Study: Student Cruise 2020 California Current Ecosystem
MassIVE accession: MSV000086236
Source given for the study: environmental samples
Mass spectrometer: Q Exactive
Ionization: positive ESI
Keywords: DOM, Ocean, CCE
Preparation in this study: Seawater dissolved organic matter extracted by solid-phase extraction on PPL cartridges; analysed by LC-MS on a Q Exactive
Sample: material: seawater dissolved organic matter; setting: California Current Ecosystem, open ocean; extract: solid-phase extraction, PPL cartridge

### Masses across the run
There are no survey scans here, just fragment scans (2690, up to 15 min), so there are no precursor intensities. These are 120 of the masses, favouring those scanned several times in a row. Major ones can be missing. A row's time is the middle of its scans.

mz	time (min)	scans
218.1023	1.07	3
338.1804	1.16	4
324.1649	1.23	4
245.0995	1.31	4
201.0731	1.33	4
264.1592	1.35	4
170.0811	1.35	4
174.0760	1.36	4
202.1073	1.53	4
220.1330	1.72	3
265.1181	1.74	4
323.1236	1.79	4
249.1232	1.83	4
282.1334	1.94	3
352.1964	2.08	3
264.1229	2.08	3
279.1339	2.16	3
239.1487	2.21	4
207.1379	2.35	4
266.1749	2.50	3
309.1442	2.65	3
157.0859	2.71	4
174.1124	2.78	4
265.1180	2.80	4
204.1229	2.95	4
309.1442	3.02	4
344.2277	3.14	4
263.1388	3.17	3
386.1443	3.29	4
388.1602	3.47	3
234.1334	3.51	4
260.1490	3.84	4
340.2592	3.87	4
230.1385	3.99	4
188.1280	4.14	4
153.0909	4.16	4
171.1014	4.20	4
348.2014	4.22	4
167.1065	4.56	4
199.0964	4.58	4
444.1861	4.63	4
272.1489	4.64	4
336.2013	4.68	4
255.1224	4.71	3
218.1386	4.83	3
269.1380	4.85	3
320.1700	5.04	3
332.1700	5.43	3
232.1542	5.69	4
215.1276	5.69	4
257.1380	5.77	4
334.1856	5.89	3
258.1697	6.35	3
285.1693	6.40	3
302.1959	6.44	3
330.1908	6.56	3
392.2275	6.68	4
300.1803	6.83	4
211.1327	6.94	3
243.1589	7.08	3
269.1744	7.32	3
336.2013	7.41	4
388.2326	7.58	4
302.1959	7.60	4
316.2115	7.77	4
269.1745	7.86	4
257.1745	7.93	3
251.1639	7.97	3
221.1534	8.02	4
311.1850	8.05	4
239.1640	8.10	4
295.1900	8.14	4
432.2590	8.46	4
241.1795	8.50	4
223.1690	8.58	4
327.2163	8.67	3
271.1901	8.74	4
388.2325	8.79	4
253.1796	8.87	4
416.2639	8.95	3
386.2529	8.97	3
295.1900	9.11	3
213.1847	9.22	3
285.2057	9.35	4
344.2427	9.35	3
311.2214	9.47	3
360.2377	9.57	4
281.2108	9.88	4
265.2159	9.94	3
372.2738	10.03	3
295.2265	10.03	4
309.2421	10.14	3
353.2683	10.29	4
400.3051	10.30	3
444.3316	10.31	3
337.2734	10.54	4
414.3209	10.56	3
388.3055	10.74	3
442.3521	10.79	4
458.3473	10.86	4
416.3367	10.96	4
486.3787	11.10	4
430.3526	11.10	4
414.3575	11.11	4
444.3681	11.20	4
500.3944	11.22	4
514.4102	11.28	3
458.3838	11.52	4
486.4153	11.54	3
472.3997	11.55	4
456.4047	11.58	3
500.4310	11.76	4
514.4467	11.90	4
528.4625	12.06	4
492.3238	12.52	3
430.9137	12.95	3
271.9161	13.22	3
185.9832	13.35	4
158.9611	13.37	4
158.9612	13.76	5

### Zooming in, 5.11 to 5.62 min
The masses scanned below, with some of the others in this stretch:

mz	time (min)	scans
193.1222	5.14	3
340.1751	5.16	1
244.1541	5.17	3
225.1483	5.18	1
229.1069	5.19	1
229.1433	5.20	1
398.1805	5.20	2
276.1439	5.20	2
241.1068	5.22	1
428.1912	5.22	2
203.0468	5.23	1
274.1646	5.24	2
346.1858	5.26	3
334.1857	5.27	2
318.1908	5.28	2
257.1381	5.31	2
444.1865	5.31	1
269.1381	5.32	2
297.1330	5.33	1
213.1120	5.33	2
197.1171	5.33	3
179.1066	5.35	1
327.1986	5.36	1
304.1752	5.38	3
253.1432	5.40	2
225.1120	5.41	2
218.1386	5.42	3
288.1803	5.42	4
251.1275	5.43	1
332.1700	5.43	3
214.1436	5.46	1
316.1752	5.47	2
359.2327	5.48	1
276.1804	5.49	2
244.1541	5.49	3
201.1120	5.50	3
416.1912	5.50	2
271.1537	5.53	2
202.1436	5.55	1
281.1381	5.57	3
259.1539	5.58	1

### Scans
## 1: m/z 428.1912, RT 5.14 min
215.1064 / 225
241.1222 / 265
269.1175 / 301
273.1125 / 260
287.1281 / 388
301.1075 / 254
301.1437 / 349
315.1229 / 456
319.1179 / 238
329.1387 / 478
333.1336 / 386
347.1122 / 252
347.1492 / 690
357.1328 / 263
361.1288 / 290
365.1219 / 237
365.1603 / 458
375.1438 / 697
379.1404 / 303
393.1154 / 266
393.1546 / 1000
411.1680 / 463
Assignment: Likely formula C20H26O9 ([M+NH4]+, ion C20H30NO9+). Estimated probability 0.98.
Peaks: 393.1546 = C20H25O8+ (loss of H2O + NH3) | 375.1438 = C20H23O7+ (loss of 2 H2O + NH3) | 365.1603 = C19H25O7+ (loss of CH5NO2) | 361.1288 = C19H21O7+ | 357.1328 = C20H21O6+ | 347.1492 = C19H23O6+ | 347.1122 = C18H19O7+ | 333.1336 = C18H21O6+ | 329.1387 = C19H21O5+ | 319.1179 = C17H19O6+ | 315.1229 = C18H19O5+ | 301.1437 = C18H21O4+ | 301.1075 = C17H17O5+ | 287.1281 = C17H19O4+ | 269.1175 = C17H17O3+ | 215.1064 = C14H15O2+

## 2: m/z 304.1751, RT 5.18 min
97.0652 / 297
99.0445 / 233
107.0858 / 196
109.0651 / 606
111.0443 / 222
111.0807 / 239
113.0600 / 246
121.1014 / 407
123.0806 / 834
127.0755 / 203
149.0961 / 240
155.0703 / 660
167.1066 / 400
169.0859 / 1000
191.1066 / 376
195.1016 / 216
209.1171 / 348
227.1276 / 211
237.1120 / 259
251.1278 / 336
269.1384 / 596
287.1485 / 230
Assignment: Ion formula C14H26NO6+; adduct and structure open. Estimated probability 1.00.
Peaks: 287.1485 = C14H23O6+ (loss of NH3) | 269.1384 = C14H21O5+ (loss of H2O + NH3) | 251.1278 = C14H19O4+ (loss of 2 H2O + NH3) | 237.1120 = C13H17O4+ | 227.1276 = C12H19O4+ (loss of C2H7NO2) | 209.1171 = C12H17O3+ | 195.1016 = C11H15O3+ | 191.1066 = C12H15O2+ | 169.0859 = C9H13O3+ | 167.1066 = C10H15O2+ | 155.0703 = C8H11O3+ | 149.0961 = C10H13O+ | 127.0755 = C7H11O2+ | 113.0600 = C6H9O2+ | 111.0807 = C7H11O+ | 111.0443 = C6H7O2+ | 109.0651 = C7H9O+ | 107.0858 = C8H11+ | 99.0445 = C5H7O2+ | 97.0652 = C6H9O+

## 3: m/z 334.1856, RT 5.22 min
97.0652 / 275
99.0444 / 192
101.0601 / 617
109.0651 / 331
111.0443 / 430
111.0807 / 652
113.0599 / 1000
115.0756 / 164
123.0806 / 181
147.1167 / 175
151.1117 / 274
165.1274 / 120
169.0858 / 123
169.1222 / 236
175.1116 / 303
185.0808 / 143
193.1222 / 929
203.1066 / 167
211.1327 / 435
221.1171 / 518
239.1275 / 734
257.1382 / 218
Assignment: Ion formula C15H28NO7+; adduct and structure open. Estimated probability 0.98.
Peaks: 257.1382 = C13H21O5+ (loss of C2H7NO2) | 239.1275 = C13H19O4+ | 221.1171 = C13H17O3+ | 211.1327 = C12H19O3+ | 203.1066 = C13H15O2+ | 193.1222 = C12H17O2+ | 185.0808 = C9H13O4+ | 175.1116 = C12H15O+ | 169.1222 = C10H17O2+ | 169.0858 = C9H13O3+ | 165.1274 = C11H17O+ | 151.1117 = C10H15O+ | 147.1167 = C11H15+ | 115.0756 = C6H11O2+ | 113.0599 = C6H9O2+ | 111.0807 = C7H11O+ | 111.0443 = C6H7O2+ | 109.0651 = C7H9O+ | 101.0601 = C5H9O2+ | 99.0444 = C5H7O2+ | 97.0652 = C6H9O+

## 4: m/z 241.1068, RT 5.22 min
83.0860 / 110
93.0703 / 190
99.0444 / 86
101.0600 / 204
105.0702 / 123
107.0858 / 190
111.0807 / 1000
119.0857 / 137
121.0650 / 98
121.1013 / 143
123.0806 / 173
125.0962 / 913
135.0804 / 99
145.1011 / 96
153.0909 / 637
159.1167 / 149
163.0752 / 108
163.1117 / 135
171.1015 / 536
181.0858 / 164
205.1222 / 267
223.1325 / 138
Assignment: Ion formula C12H17O5+; adduct and structure open. Estimated probability 0.98.
Peaks: 181.0858 = C10H13O3+ (loss of C2H4O2) | 171.1015 = C9H15O3+ (loss of C3H2O2) | 163.1117 = C11H15O+ (loss of CH2O4) | 163.0752 = C10H11O2+ (loss of C2H6O3) | 153.0909 = C9H13O2+ (loss of C3H4O3) | 145.1011 = C11H13+ (loss of CH4O5) | 135.0804 = C9H11O+ | 121.0650 = C8H9O+ | 119.0857 = C9H11+ | 111.0807 = C7H11O+ | 107.0858 = C8H11+ | 105.0702 = C8H9+ | 101.0600 = C5H9O2+ | 99.0444 = C5H7O2+ | 93.0703 = C7H9+ | 83.0860 = C6H11+

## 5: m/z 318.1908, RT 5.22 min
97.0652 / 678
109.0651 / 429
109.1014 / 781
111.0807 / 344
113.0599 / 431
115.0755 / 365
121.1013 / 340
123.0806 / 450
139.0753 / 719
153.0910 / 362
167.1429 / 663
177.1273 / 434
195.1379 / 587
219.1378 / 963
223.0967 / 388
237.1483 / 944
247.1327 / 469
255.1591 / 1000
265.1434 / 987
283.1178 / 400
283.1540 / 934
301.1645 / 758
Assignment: Ion formula C15H28NO6+; adduct and structure open. Estimated probability 0.99.
Peaks: 301.1645 = C15H25O6+ (loss of NH3) | 283.1540 = C15H23O5+ (loss of H2O + NH3) | 265.1434 = C15H21O4+ (loss of 2 H2O + NH3) | 255.1591 = C14H23O4+ (loss of CH5NO2) | 247.1327 = C15H19O3+ | 237.1483 = C14H21O3+ | 223.0967 = C12H15O4+ | 219.1378 = C14H19O2+ | 195.1379 = C12H19O2+ | 177.1273 = C12H17O+ | 167.1429 = C11H19O+ | 153.0910 = C9H13O2+ | 139.0753 = C8H11O2+ | 115.0755 = C6H11O2+ | 113.0599 = C6H9O2+ | 111.0807 = C7H11O+ | 109.1014 = C8H13+ | 109.0651 = C7H9O+ | 97.0652 = C6H9O+

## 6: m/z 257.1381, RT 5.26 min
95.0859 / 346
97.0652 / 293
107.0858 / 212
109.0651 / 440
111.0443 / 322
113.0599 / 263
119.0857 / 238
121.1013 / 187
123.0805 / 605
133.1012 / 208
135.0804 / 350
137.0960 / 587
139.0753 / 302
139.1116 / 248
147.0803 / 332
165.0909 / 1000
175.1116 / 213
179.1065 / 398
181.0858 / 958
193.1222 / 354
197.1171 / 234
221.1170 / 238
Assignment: Ion formula C13H21O5+; adduct and structure open. Estimated probability 1.00.
Peaks: 221.1170 = C13H17O3+ (loss of 2 H2O) | 197.1171 = C11H17O3+ (loss of C2H4O2) | 193.1222 = C12H17O2+ (loss of CH2O2 + H2O) | 181.0858 = C10H13O3+ (loss of C3H8O2) | 179.1065 = C11H15O2+ (loss of C2H6O3) | 175.1116 = C12H15O+ | 165.0909 = C10H13O2+ (loss of C3H8O3) | 147.0803 = C10H11O+ | 139.1116 = C9H15O+ | 139.0753 = C8H11O2+ | 135.0804 = C9H11O+ | 119.0857 = C9H11+ | 113.0599 = C6H9O2+ | 111.0443 = C6H7O2+ | 109.0651 = C7H9O+ | 107.0858 = C8H11+ | 97.0652 = C6H9O+ | 95.0859 = C7H11+

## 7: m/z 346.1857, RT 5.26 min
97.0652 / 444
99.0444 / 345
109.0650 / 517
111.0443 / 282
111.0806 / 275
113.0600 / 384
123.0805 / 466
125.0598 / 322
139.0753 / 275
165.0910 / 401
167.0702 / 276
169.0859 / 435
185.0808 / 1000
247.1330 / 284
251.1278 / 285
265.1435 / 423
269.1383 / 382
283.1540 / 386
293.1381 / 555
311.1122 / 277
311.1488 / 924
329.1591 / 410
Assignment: Likely formula C16H24O7 ([M+NH4]+, ion C16H28NO7+). Estimated probability 0.94.
Peaks: 329.1591 = C16H25O7+ (loss of NH3) | 311.1488 = C16H23O6+ (loss of H2O + NH3) | 293.1381 = C16H21O5+ (loss of 2 H2O + NH3) | 283.1540 = C15H23O5+ (loss of CH5NO2) | 269.1383 = C14H21O5+ (loss of C2H7NO2) | 265.1435 = C15H21O4+ | 251.1278 = C14H19O4+ | 247.1330 = C15H19O3+ | 185.0808 = C9H13O4+ | 169.0859 = C9H13O3+ | 167.0702 = C9H11O3+ | 165.0910 = C10H13O2+ | 139.0753 = C8H11O2+ | 125.0598 = C7H9O2+ | 113.0600 = C6H9O2+ | 111.0806 = C7H11O+ | 111.0443 = C6H7O2+ | 109.0650 = C7H9O+ | 99.0444 = C5H7O2+ | 97.0652 = C6H9O+

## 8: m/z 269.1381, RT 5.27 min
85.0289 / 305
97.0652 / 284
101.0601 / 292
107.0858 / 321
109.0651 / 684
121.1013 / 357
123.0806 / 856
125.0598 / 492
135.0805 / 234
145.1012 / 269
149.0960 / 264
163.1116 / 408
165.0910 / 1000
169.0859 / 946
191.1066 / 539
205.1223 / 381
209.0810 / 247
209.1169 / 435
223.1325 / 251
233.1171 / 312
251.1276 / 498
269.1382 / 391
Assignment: Ion formula C14H21O5+; adduct and structure open. Estimated probability 1.00.
Peaks: 269.1382 = precursor | 251.1276 = C14H19O4+ (loss of H2O) | 233.1171 = C14H17O3+ (loss of 2 H2O) | 223.1325 = C13H19O3+ (loss of CH2O2) | 209.1169 = C12H17O3+ (loss of C2H4O2) | 209.0810 = C11H13O4+ (loss of C3H8O) | 205.1223 = C13H17O2+ (loss of CH2O2 + H2O) | 191.1066 = C12H15O2+ (loss of C2H6O3) | 169.0859 = C9H13O3+ | 165.0910 = C10H13O2+ | 163.1116 = C11H15O+ | 149.0960 = C10H13O+ | 145.1012 = C11H13+ | 135.0805 = C9H11O+ | 125.0598 = C7H9O2+ | 109.0651 = C7H9O+ | 107.0858 = C8H11+ | 101.0601 = C5H9O2+ | 97.0652 = C6H9O+ | 85.0289 = C4H5O2+

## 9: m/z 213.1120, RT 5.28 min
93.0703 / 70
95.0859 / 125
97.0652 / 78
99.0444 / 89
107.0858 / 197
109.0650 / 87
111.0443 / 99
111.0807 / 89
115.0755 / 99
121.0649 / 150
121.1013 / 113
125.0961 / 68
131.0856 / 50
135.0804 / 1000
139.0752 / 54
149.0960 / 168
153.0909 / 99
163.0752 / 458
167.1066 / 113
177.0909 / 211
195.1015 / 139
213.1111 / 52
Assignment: Ion formula C11H17O4+; adduct and structure open. Estimated probability 1.00.
Peaks: 213.1111 = precursor | 195.1015 = C11H15O3+ (loss of H2O) | 177.0909 = C11H13O2+ (loss of 2 H2O) | 167.1066 = C10H15O2+ (loss of CH2O2) | 163.0752 = C10H11O2+ | 153.0909 = C9H13O2+ (loss of C2H4O2) | 149.0960 = C10H13O+ (loss of CH2O2 + H2O) | 139.0752 = C8H11O2+ (loss of C3H6O2) | 135.0804 = C9H11O+ (loss of C2H6O3) | 131.0856 = C10H11+ | 121.0649 = C8H9O+ (loss of C3H8O3) | 115.0755 = C6H11O2+ (loss of C5H6O2) | 111.0807 = C7H11O+ | 111.0443 = C6H7O2+ | 109.0650 = C7H9O+ | 107.0858 = C8H11+ | 99.0444 = C5H7O2+ | 97.0652 = C6H9O+ | 95.0859 = C7H11+ | 93.0703 = C7H9+

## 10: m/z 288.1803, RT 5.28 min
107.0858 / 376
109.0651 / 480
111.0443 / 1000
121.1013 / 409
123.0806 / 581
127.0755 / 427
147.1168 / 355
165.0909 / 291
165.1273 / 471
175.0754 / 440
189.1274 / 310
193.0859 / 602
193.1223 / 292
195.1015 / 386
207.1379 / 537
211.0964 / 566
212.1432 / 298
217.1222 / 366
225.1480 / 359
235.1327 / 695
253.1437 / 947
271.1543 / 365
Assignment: Ion formula C14H26NO5+; adduct and structure open. Estimated probability 1.00.
Peaks: 271.1543 = C14H23O5+ (loss of NH3) | 253.1437 = C14H21O4+ (loss of H2O + NH3) | 235.1327 = C14H19O3+ (loss of 2 H2O + NH3) | 225.1480 = C13H21O3+ (loss of CH5NO2) | 217.1222 = C14H17O2+ | 211.0964 = C11H15O4+ | 207.1379 = C13H19O2+ | 195.1015 = C11H15O3+ | 193.1223 = C12H17O2+ | 193.0859 = C11H13O3+ | 189.1274 = C13H17O+ | 175.0754 = C11H11O2+ | 165.1273 = C11H17O+ | 147.1168 = C11H15+ | 127.0755 = C7H11O2+ | 111.0443 = C6H7O2+ | 109.0651 = C7H9O+ | 107.0858 = C8H11+

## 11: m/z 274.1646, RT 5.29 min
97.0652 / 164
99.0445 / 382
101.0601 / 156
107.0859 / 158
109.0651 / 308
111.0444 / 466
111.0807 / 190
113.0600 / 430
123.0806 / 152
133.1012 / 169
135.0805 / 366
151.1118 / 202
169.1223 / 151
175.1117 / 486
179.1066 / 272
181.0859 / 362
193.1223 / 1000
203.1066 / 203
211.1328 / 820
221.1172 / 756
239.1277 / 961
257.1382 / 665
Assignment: Ion formula C13H24NO5+; adduct and structure open. Estimated probability 1.00.
Peaks: 257.1382 = C13H21O5+ (loss of NH3) | 239.1277 = C13H19O4+ (loss of H2O + NH3) | 221.1172 = C13H17O3+ (loss of 2 H2O + NH3) | 211.1328 = C12H19O3+ (loss of CH5NO2) | 203.1066 = C13H15O2+ | 193.1223 = C12H17O2+ | 181.0859 = C10H13O3+ | 179.1066 = C11H15O2+ | 175.1117 = C12H15O+ | 169.1223 = C10H17O2+ | 151.1118 = C10H15O+ | 135.0805 = C9H11O+ | 113.0600 = C6H9O2+ | 111.0807 = C7H11O+ | 111.0444 = C6H7O2+ | 109.0651 = C7H9O+ | 107.0859 = C8H11+ | 101.0601 = C5H9O2+ | 99.0445 = C5H7O2+ | 97.0652 = C6H9O+

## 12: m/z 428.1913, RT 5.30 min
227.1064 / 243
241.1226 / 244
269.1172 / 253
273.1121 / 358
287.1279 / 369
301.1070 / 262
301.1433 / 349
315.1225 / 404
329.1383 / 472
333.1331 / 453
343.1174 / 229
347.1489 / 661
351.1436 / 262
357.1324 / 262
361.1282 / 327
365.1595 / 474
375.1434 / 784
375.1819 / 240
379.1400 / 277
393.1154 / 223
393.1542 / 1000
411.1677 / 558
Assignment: Likely formula C20H26O9 ([M+NH4]+, ion C20H30NO9+). Estimated probability 0.98.
Peaks: 393.1542 = C20H25O8+ (loss of H2O + NH3) | 379.1400 = C19H23O8+ | 375.1434 = C20H23O7+ (loss of 2 H2O + NH3) | 365.1595 = C19H25O7+ (loss of CH5NO2) | 361.1282 = C19H21O7+ | 351.1436 = C18H23O7+ (loss of C2H7NO2) | 347.1489 = C19H23O6+ | 343.1174 = C19H19O6+ | 333.1331 = C18H21O6+ | 329.1383 = C19H21O5+ | 315.1225 = C18H19O5+ | 301.1433 = C18H21O4+ | 301.1070 = C17H17O5+ | 287.1279 = C17H19O4+ | 269.1172 = C17H17O3+ | 227.1064 = C15H15O2+

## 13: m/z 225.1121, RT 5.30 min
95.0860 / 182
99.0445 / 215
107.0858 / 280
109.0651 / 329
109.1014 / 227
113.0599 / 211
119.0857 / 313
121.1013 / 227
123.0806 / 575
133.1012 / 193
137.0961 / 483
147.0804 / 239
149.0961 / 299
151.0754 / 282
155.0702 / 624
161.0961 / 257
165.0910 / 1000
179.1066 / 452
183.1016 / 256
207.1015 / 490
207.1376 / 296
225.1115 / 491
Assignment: Ion formula C12H17O4+; adduct and structure open. Estimated probability 1.00.
Peaks: 225.1115 = precursor | 207.1015 = C12H15O3+ (loss of H2O) | 183.1016 = C10H15O3+ (loss of C2H2O) | 179.1066 = C11H15O2+ (loss of CH2O2) | 165.0910 = C10H13O2+ (loss of C2H4O2) | 161.0961 = C11H13O+ (loss of CH2O2 + H2O) | 155.0702 = C8H11O3+ (loss of C4H6O) | 151.0754 = C9H11O2+ (loss of C3H6O2) | 149.0961 = C10H13O+ (loss of C2H4O3) | 147.0804 = C10H11O+ (loss of C2H6O3) | 119.0857 = C9H11+ | 113.0599 = C6H9O2+ | 109.1014 = C8H13+ | 109.0651 = C7H9O+ | 107.0858 = C8H11+ | 99.0445 = C5H7O2+ | 95.0860 = C7H11+

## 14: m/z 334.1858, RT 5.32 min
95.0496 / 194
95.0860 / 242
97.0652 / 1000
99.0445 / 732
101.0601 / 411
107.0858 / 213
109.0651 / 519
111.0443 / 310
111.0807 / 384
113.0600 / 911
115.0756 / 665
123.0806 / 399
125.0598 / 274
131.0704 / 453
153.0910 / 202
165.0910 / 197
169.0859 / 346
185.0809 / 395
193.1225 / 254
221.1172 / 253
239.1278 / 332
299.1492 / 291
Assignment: Ion formula C15H28NO7+; adduct and structure open. Estimated probability 0.98.
Peaks: 299.1492 = C15H23O6+ (loss of H2O + NH3) | 239.1278 = C13H19O4+ | 221.1172 = C13H17O3+ | 193.1225 = C12H17O2+ | 185.0809 = C9H13O4+ | 169.0859 = C9H13O3+ | 165.0910 = C10H13O2+ | 153.0910 = C9H13O2+ | 131.0704 = C6H11O3+ | 125.0598 = C7H9O2+ | 115.0756 = C6H11O2+ | 113.0600 = C6H9O2+ | 111.0807 = C7H11O+ | 111.0443 = C6H7O2+ | 109.0651 = C7H9O+ | 107.0858 = C8H11+ | 101.0601 = C5H9O2+ | 99.0445 = C5H7O2+ | 97.0652 = C6H9O+ | 95.0860 = C7H11+ | 95.0496 = C6H7O+

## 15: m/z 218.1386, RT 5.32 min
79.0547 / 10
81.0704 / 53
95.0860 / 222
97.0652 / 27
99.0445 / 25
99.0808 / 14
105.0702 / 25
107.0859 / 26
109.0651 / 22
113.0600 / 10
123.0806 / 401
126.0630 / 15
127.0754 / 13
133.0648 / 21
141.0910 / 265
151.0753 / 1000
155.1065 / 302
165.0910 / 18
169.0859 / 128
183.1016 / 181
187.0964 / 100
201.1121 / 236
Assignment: Ion formula C10H20NO4+; adduct and structure open. Estimated probability 1.00.
Peaks: 201.1121 = C10H17O4+ (loss of NH3) | 187.0964 = C9H15O4+ (loss of CH5N) | 183.1016 = C10H15O3+ (loss of H2O + NH3) | 169.0859 = C9H13O3+ | 155.1065 = C9H15O2+ (loss of CH5NO2) | 151.0753 = C9H11O2+ | 141.0910 = C8H13O2+ (loss of C2H7NO2) | 95.0860 = C7H11+ | 81.0704 = C6H9+

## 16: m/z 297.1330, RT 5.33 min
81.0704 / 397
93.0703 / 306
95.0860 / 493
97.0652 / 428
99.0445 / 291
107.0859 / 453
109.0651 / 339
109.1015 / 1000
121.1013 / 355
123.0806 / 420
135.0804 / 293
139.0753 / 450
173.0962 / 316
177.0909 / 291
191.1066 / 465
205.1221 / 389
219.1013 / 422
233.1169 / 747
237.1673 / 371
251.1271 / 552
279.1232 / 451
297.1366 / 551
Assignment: Ion formula C15H21O6+; adduct and structure open. Estimated probability 1.00.
Peaks: 297.1366 = precursor | 279.1232 = C15H19O5+ (loss of H2O) | 251.1271 = C14H19O4+ (loss of CH2O2) | 233.1169 = C14H17O3+ (loss of CH2O2 + H2O) | 219.1013 = C13H15O3+ (loss of C2H6O3) | 205.1221 = C13H17O2+ (loss of C2H4O4) | 191.1066 = C12H15O2+ | 177.0909 = C11H13O2+ | 173.0962 = C12H13O+ | 139.0753 = C8H11O2+ | 135.0804 = C9H11O+ | 109.1015 = C8H13+ | 109.0651 = C7H9O+ | 107.0859 = C8H11+ | 99.0445 = C5H7O2+ | 97.0652 = C6H9O+ | 95.0860 = C7H11+ | 93.0703 = C7H9+ | 81.0704 = C6H9+

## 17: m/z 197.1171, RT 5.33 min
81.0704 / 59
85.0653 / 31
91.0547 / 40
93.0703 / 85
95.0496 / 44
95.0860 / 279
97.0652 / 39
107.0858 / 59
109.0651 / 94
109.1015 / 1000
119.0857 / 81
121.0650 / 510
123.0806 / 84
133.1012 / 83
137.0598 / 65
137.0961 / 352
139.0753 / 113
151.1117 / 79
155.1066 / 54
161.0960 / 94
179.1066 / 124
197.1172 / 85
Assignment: Ion formula C11H17O3+; adduct and structure open. Estimated probability 0.99.
Peaks: 197.1172 = precursor | 179.1066 = C11H15O2+ (loss of H2O) | 161.0960 = C11H13O+ (loss of 2 H2O) | 155.1066 = C9H15O2+ (loss of C2H2O) | 151.1117 = C10H15O+ (loss of CH2O2) | 139.0753 = C8H11O2+ (loss of C3H6O) | 137.0598 = C8H9O2+ (loss of C3H8O) | 121.0650 = C8H9O+ (loss of C3H8O2) | 119.0857 = C9H11+ (loss of C2H6O3) | 109.1015 = C8H13+ (loss of C3H4O3) | 109.0651 = C7H9O+ (loss of C4H8O2) | 107.0858 = C8H11+ (loss of C3H6O3) | 95.0860 = C7H11+ | 95.0496 = C6H7O+ | 93.0703 = C7H9+ | 81.0704 = C6H9+

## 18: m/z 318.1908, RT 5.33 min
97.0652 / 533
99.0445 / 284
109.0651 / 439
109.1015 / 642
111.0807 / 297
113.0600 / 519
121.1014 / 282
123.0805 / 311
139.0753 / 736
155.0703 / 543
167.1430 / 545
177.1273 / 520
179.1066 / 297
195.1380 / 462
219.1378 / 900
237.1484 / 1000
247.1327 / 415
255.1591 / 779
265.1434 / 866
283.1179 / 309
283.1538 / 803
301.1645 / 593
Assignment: Ion formula C15H28NO6+; adduct and structure open. Estimated probability 0.99.
Peaks: 301.1645 = C15H25O6+ (loss of NH3) | 283.1538 = C15H23O5+ (loss of H2O + NH3) | 265.1434 = C15H21O4+ (loss of 2 H2O + NH3) | 255.1591 = C14H23O4+ (loss of CH5NO2) | 247.1327 = C15H19O3+ | 237.1484 = C14H21O3+ | 219.1378 = C14H19O2+ | 195.1380 = C12H19O2+ | 177.1273 = C12H17O+ | 167.1430 = C11H19O+ | 155.0703 = C8H11O3+ | 139.0753 = C8H11O2+ | 113.0600 = C6H9O2+ | 111.0807 = C7H11O+ | 109.1015 = C8H13+ | 109.0651 = C7H9O+ | 99.0445 = C5H7O2+ | 97.0652 = C6H9O+

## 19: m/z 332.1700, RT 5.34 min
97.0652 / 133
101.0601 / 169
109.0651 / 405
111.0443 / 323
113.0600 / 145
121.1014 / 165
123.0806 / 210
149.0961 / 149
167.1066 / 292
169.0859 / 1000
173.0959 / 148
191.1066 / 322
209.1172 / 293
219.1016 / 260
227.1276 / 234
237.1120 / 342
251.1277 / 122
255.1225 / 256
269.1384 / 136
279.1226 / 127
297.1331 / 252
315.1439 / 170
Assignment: Likely formula C15H22O7 ([M+NH4]+, ion C15H26NO7+). Estimated probability 0.98.
Peaks: 315.1439 = C15H23O7+ (loss of NH3) | 297.1331 = C15H21O6+ (loss of H2O + NH3) | 279.1226 = C15H19O5+ (loss of 2 H2O + NH3) | 269.1384 = C14H21O5+ (loss of CH5NO2) | 255.1225 = C13H19O5+ (loss of C2H7NO2) | 251.1277 = C14H19O4+ | 237.1120 = C13H17O4+ | 227.1276 = C12H19O4+ | 219.1016 = C13H15O3+ | 209.1172 = C12H17O3+ | 191.1066 = C12H15O2+ | 173.0959 = C12H13O+ | 169.0859 = C9H13O3+ | 167.1066 = C10H15O2+ | 149.0961 = C10H13O+ | 113.0600 = C6H9O2+ | 111.0443 = C6H7O2+ | 109.0651 = C7H9O+ | 101.0601 = C5H9O2+ | 97.0652 = C6H9O+

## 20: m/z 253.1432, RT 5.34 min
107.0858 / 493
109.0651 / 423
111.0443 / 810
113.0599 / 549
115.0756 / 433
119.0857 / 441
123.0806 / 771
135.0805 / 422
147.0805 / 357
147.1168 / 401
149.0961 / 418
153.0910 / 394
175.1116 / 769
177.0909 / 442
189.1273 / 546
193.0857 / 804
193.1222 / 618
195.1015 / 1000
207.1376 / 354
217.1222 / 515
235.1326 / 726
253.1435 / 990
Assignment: Ion formula C14H21O4+; adduct and structure open. Estimated probability 0.99.
Peaks: 253.1435 = precursor | 235.1326 = C14H19O3+ (loss of H2O) | 217.1222 = C14H17O2+ (loss of 2 H2O) | 207.1376 = C13H19O2+ (loss of CH2O2) | 195.1015 = C11H15O3+ (loss of C3H6O) | 193.1222 = C12H17O2+ (loss of C2H4O2) | 193.0857 = C11H13O3+ (loss of C3H8O) | 189.1273 = C13H17O+ (loss of CH2O2 + H2O) | 177.0909 = C11H13O2+ (loss of C3H8O2) | 175.1116 = C12H15O+ (loss of C2H6O3) | 153.0910 = C9H13O2+ | 149.0961 = C10H13O+ | 147.1168 = C11H15+ | 147.0805 = C10H11O+ | 135.0805 = C9H11O+ | 119.0857 = C9H11+ | 115.0756 = C6H11O2+ | 113.0599 = C6H9O2+ | 111.0443 = C6H7O2+ | 109.0651 = C7H9O+ | 107.0858 = C8H11+

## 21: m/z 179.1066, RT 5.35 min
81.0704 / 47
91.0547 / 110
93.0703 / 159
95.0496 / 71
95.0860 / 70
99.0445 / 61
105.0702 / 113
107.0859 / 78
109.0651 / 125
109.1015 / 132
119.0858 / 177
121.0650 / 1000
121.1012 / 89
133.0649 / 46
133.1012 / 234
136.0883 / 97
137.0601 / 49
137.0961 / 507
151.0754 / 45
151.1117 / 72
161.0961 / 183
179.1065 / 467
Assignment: Ion formula C11H15O2+; adduct and structure open. Estimated probability 1.00. Class: Organooxygen compounds.
Peaks: 179.1065 = precursor | 161.0961 = C11H13O+ (loss of H2O) | 151.1117 = C10H15O+ (loss of CO) | 151.0754 = C9H11O2+ (loss of C2H4) | 137.0601 = C8H9O2+ (loss of C3H6) | 133.0649 = C9H9O+ (loss of C2H6O) | 121.0650 = C8H9O+ (loss of C3H6O) | 119.0858 = C9H11+ (loss of C2H4O2) | 109.1015 = C8H13+ (loss of C3H2O2) | 109.0651 = C7H9O+ (loss of C4H6O) | 107.0859 = C8H11+ (loss of C3H4O2) | 105.0702 = C8H9+ (loss of C3H6O2) | 99.0445 = C5H7O2+ (loss of C6H8) | 95.0860 = C7H11+ (loss of C4H4O2) | 95.0496 = C6H7O+ (loss of C5H8O) | 93.0703 = C7H9+ (loss of C4H6O2) | 91.0547 = C7H7+ (loss of C4H8O2) | 81.0704 = C6H9+ (loss of C5H6O2)

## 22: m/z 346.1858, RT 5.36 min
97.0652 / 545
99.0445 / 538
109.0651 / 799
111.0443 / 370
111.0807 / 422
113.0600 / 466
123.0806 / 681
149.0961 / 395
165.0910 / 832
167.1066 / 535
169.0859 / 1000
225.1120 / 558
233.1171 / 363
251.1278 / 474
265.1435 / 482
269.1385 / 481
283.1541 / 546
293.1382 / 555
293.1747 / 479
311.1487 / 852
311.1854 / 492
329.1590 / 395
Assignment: Likely formula C16H24O7 ([M+NH4]+, ion C16H28NO7+). Estimated probability 0.97.
Peaks: 329.1590 = C16H25O7+ (loss of NH3) | 311.1487 = C16H23O6+ (loss of H2O + NH3) | 293.1382 = C16H21O5+ (loss of 2 H2O + NH3) | 283.1541 = C15H23O5+ (loss of CH5NO2) | 269.1385 = C14H21O5+ (loss of C2H7NO2) | 265.1435 = C15H21O4+ | 251.1278 = C14H19O4+ | 233.1171 = C14H17O3+ | 225.1120 = C12H17O4+ | 169.0859 = C9H13O3+ | 167.1066 = C10H15O2+ | 165.0910 = C10H13O2+ | 149.0961 = C10H13O+ | 113.0600 = C6H9O2+ | 111.0807 = C7H11O+ | 111.0443 = C6H7O2+ | 109.0651 = C7H9O+ | 99.0445 = C5H7O2+ | 97.0652 = C6H9O+

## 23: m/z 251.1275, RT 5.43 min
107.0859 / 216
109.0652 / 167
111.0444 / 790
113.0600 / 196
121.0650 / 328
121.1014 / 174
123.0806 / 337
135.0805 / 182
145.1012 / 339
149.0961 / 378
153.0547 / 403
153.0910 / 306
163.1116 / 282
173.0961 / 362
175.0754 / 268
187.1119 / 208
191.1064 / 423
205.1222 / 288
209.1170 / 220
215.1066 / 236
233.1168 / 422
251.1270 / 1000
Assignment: Ion formula C14H19O4+; adduct and structure open. Estimated probability 1.00.
Peaks: 251.1270 = precursor | 233.1168 = C14H17O3+ (loss of H2O) | 215.1066 = C14H15O2+ (loss of 2 H2O) | 209.1170 = C12H17O3+ (loss of C2H2O) | 205.1222 = C13H17O2+ (loss of CH2O2) | 191.1064 = C12H15O2+ (loss of C2H4O2) | 187.1119 = C13H15O+ (loss of CH2O2 + H2O) | 175.0754 = C11H11O2+ (loss of C3H8O2) | 173.0961 = C12H13O+ (loss of C2H6O3) | 163.1116 = C11H15O+ (loss of C3H4O3) | 153.0910 = C9H13O2+ (loss of C5H6O2) | 153.0547 = C8H9O3+ (loss of C6H10O) | 149.0961 = C10H13O+ | 145.1012 = C11H13+ | 135.0805 = C9H11O+ | 121.0650 = C8H9O+ | 113.0600 = C6H9O2+ | 111.0444 = C6H7O2+ | 109.0652 = C7H9O+ | 107.0859 = C8H11+

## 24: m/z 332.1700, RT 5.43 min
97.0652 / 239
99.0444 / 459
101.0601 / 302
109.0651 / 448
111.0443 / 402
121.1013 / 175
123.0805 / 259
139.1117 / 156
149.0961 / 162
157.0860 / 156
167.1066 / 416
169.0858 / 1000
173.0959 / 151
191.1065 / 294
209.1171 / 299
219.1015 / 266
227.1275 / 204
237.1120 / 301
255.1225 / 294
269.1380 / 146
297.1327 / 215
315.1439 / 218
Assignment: Likely formula C15H22O7 ([M+NH4]+, ion C15H26NO7+). Estimated probability 0.93.
Peaks: 315.1439 = C15H23O7+ (loss of NH3) | 297.1327 = C15H21O6+ (loss of H2O + NH3) | 269.1380 = C14H21O5+ (loss of CH5NO2) | 255.1225 = C13H19O5+ (loss of C2H7NO2) | 237.1120 = C13H17O4+ | 227.1275 = C12H19O4+ | 219.1015 = C13H15O3+ | 209.1171 = C12H17O3+ | 191.1065 = C12H15O2+ | 173.0959 = C12H13O+ | 169.0858 = C9H13O3+ | 167.1066 = C10H15O2+ | 157.0860 = C8H13O3+ | 149.0961 = C10H13O+ | 139.1117 = C9H15O+ | 111.0443 = C6H7O2+ | 109.0651 = C7H9O+ | 101.0601 = C5H9O2+ | 99.0444 = C5H7O2+ | 97.0652 = C6H9O+

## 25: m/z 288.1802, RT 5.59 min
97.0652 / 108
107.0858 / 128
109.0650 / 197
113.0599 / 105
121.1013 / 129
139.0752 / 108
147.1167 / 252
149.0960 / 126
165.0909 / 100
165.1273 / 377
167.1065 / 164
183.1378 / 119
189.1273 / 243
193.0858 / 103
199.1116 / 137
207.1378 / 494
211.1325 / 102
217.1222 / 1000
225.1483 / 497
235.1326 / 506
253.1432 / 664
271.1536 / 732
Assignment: Likely formula C14H22O5 ([M+NH4]+, ion C14H26NO5+). Estimated probability 0.98.
Peaks: 271.1536 = C14H23O5+ (loss of NH3) | 253.1432 = C14H21O4+ (loss of H2O + NH3) | 235.1326 = C14H19O3+ (loss of 2 H2O + NH3) | 225.1483 = C13H21O3+ (loss of CH5NO2) | 217.1222 = C14H17O2+ | 211.1325 = C12H19O3+ (loss of C2H7NO2) | 207.1378 = C13H19O2+ | 199.1116 = C14H15O+ | 193.0858 = C11H13O3+ | 189.1273 = C13H17O+ | 183.1378 = C11H19O2+ | 167.1065 = C10H15O2+ | 165.1273 = C11H17O+ | 149.0960 = C10H13O+ | 147.1167 = C11H15+ | 139.0752 = C8H11O2+ | 113.0599 = C6H9O2+ | 109.0650 = C7H9O+ | 107.0858 = C8H11+ | 97.0652 = C6H9O+

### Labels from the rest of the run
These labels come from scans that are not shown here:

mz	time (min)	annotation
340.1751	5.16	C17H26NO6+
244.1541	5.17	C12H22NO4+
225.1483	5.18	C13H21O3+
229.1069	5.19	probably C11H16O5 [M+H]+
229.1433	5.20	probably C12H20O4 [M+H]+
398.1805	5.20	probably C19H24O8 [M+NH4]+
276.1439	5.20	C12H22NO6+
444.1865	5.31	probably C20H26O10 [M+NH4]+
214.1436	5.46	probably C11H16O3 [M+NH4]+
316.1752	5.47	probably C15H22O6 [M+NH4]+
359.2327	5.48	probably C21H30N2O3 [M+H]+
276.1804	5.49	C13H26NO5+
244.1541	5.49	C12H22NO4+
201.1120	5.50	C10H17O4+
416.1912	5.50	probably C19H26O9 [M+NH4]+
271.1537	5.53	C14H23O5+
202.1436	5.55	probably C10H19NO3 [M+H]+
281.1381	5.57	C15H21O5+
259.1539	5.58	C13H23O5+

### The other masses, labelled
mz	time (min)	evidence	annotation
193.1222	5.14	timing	probably [M+H-2H2O]+ of the molecule that gives 229.1433 (C12H20O4)
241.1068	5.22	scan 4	C12H17O5+
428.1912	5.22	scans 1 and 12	probably C20H26O9 [M+NH4]+
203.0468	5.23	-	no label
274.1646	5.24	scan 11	C13H24NO5+
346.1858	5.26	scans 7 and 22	probably C16H24O7 [M+NH4]+
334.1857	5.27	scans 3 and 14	C15H28NO7+
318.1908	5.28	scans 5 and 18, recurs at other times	C15H28NO6+ (perhaps background, or a peak's tail)
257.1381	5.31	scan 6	C13H21O5+
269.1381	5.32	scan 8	C14H21O5+
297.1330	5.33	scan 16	C15H21O6+
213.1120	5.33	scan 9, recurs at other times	C11H17O4+ (perhaps background, or a peak's tail)
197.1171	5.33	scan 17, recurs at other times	C11H17O3+ (perhaps background, or a peak's tail)
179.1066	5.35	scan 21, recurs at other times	C11H15O2+ (perhaps background, or a peak's tail)
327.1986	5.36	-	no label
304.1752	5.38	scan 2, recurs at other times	C14H26NO6+ (perhaps background, or a peak's tail)
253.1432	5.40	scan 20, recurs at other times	C14H21O4+ (perhaps background, or a peak's tail)
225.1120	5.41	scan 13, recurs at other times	C12H17O4+ (perhaps background, or a peak's tail)
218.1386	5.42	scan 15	C10H20NO4+
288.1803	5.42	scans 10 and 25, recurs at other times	probably C14H22O5 [M+NH4]+ (perhaps background, or a peak's tail)
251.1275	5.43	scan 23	C14H19O4+
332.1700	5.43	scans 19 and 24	probably C15H22O7 [M+NH4]+

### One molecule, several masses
- At 5.20 min, 2 masses probably come from one molecule, C12H20O4: 229.1433 [M+H]+ and 193.1222 [M+H-2H2O]+.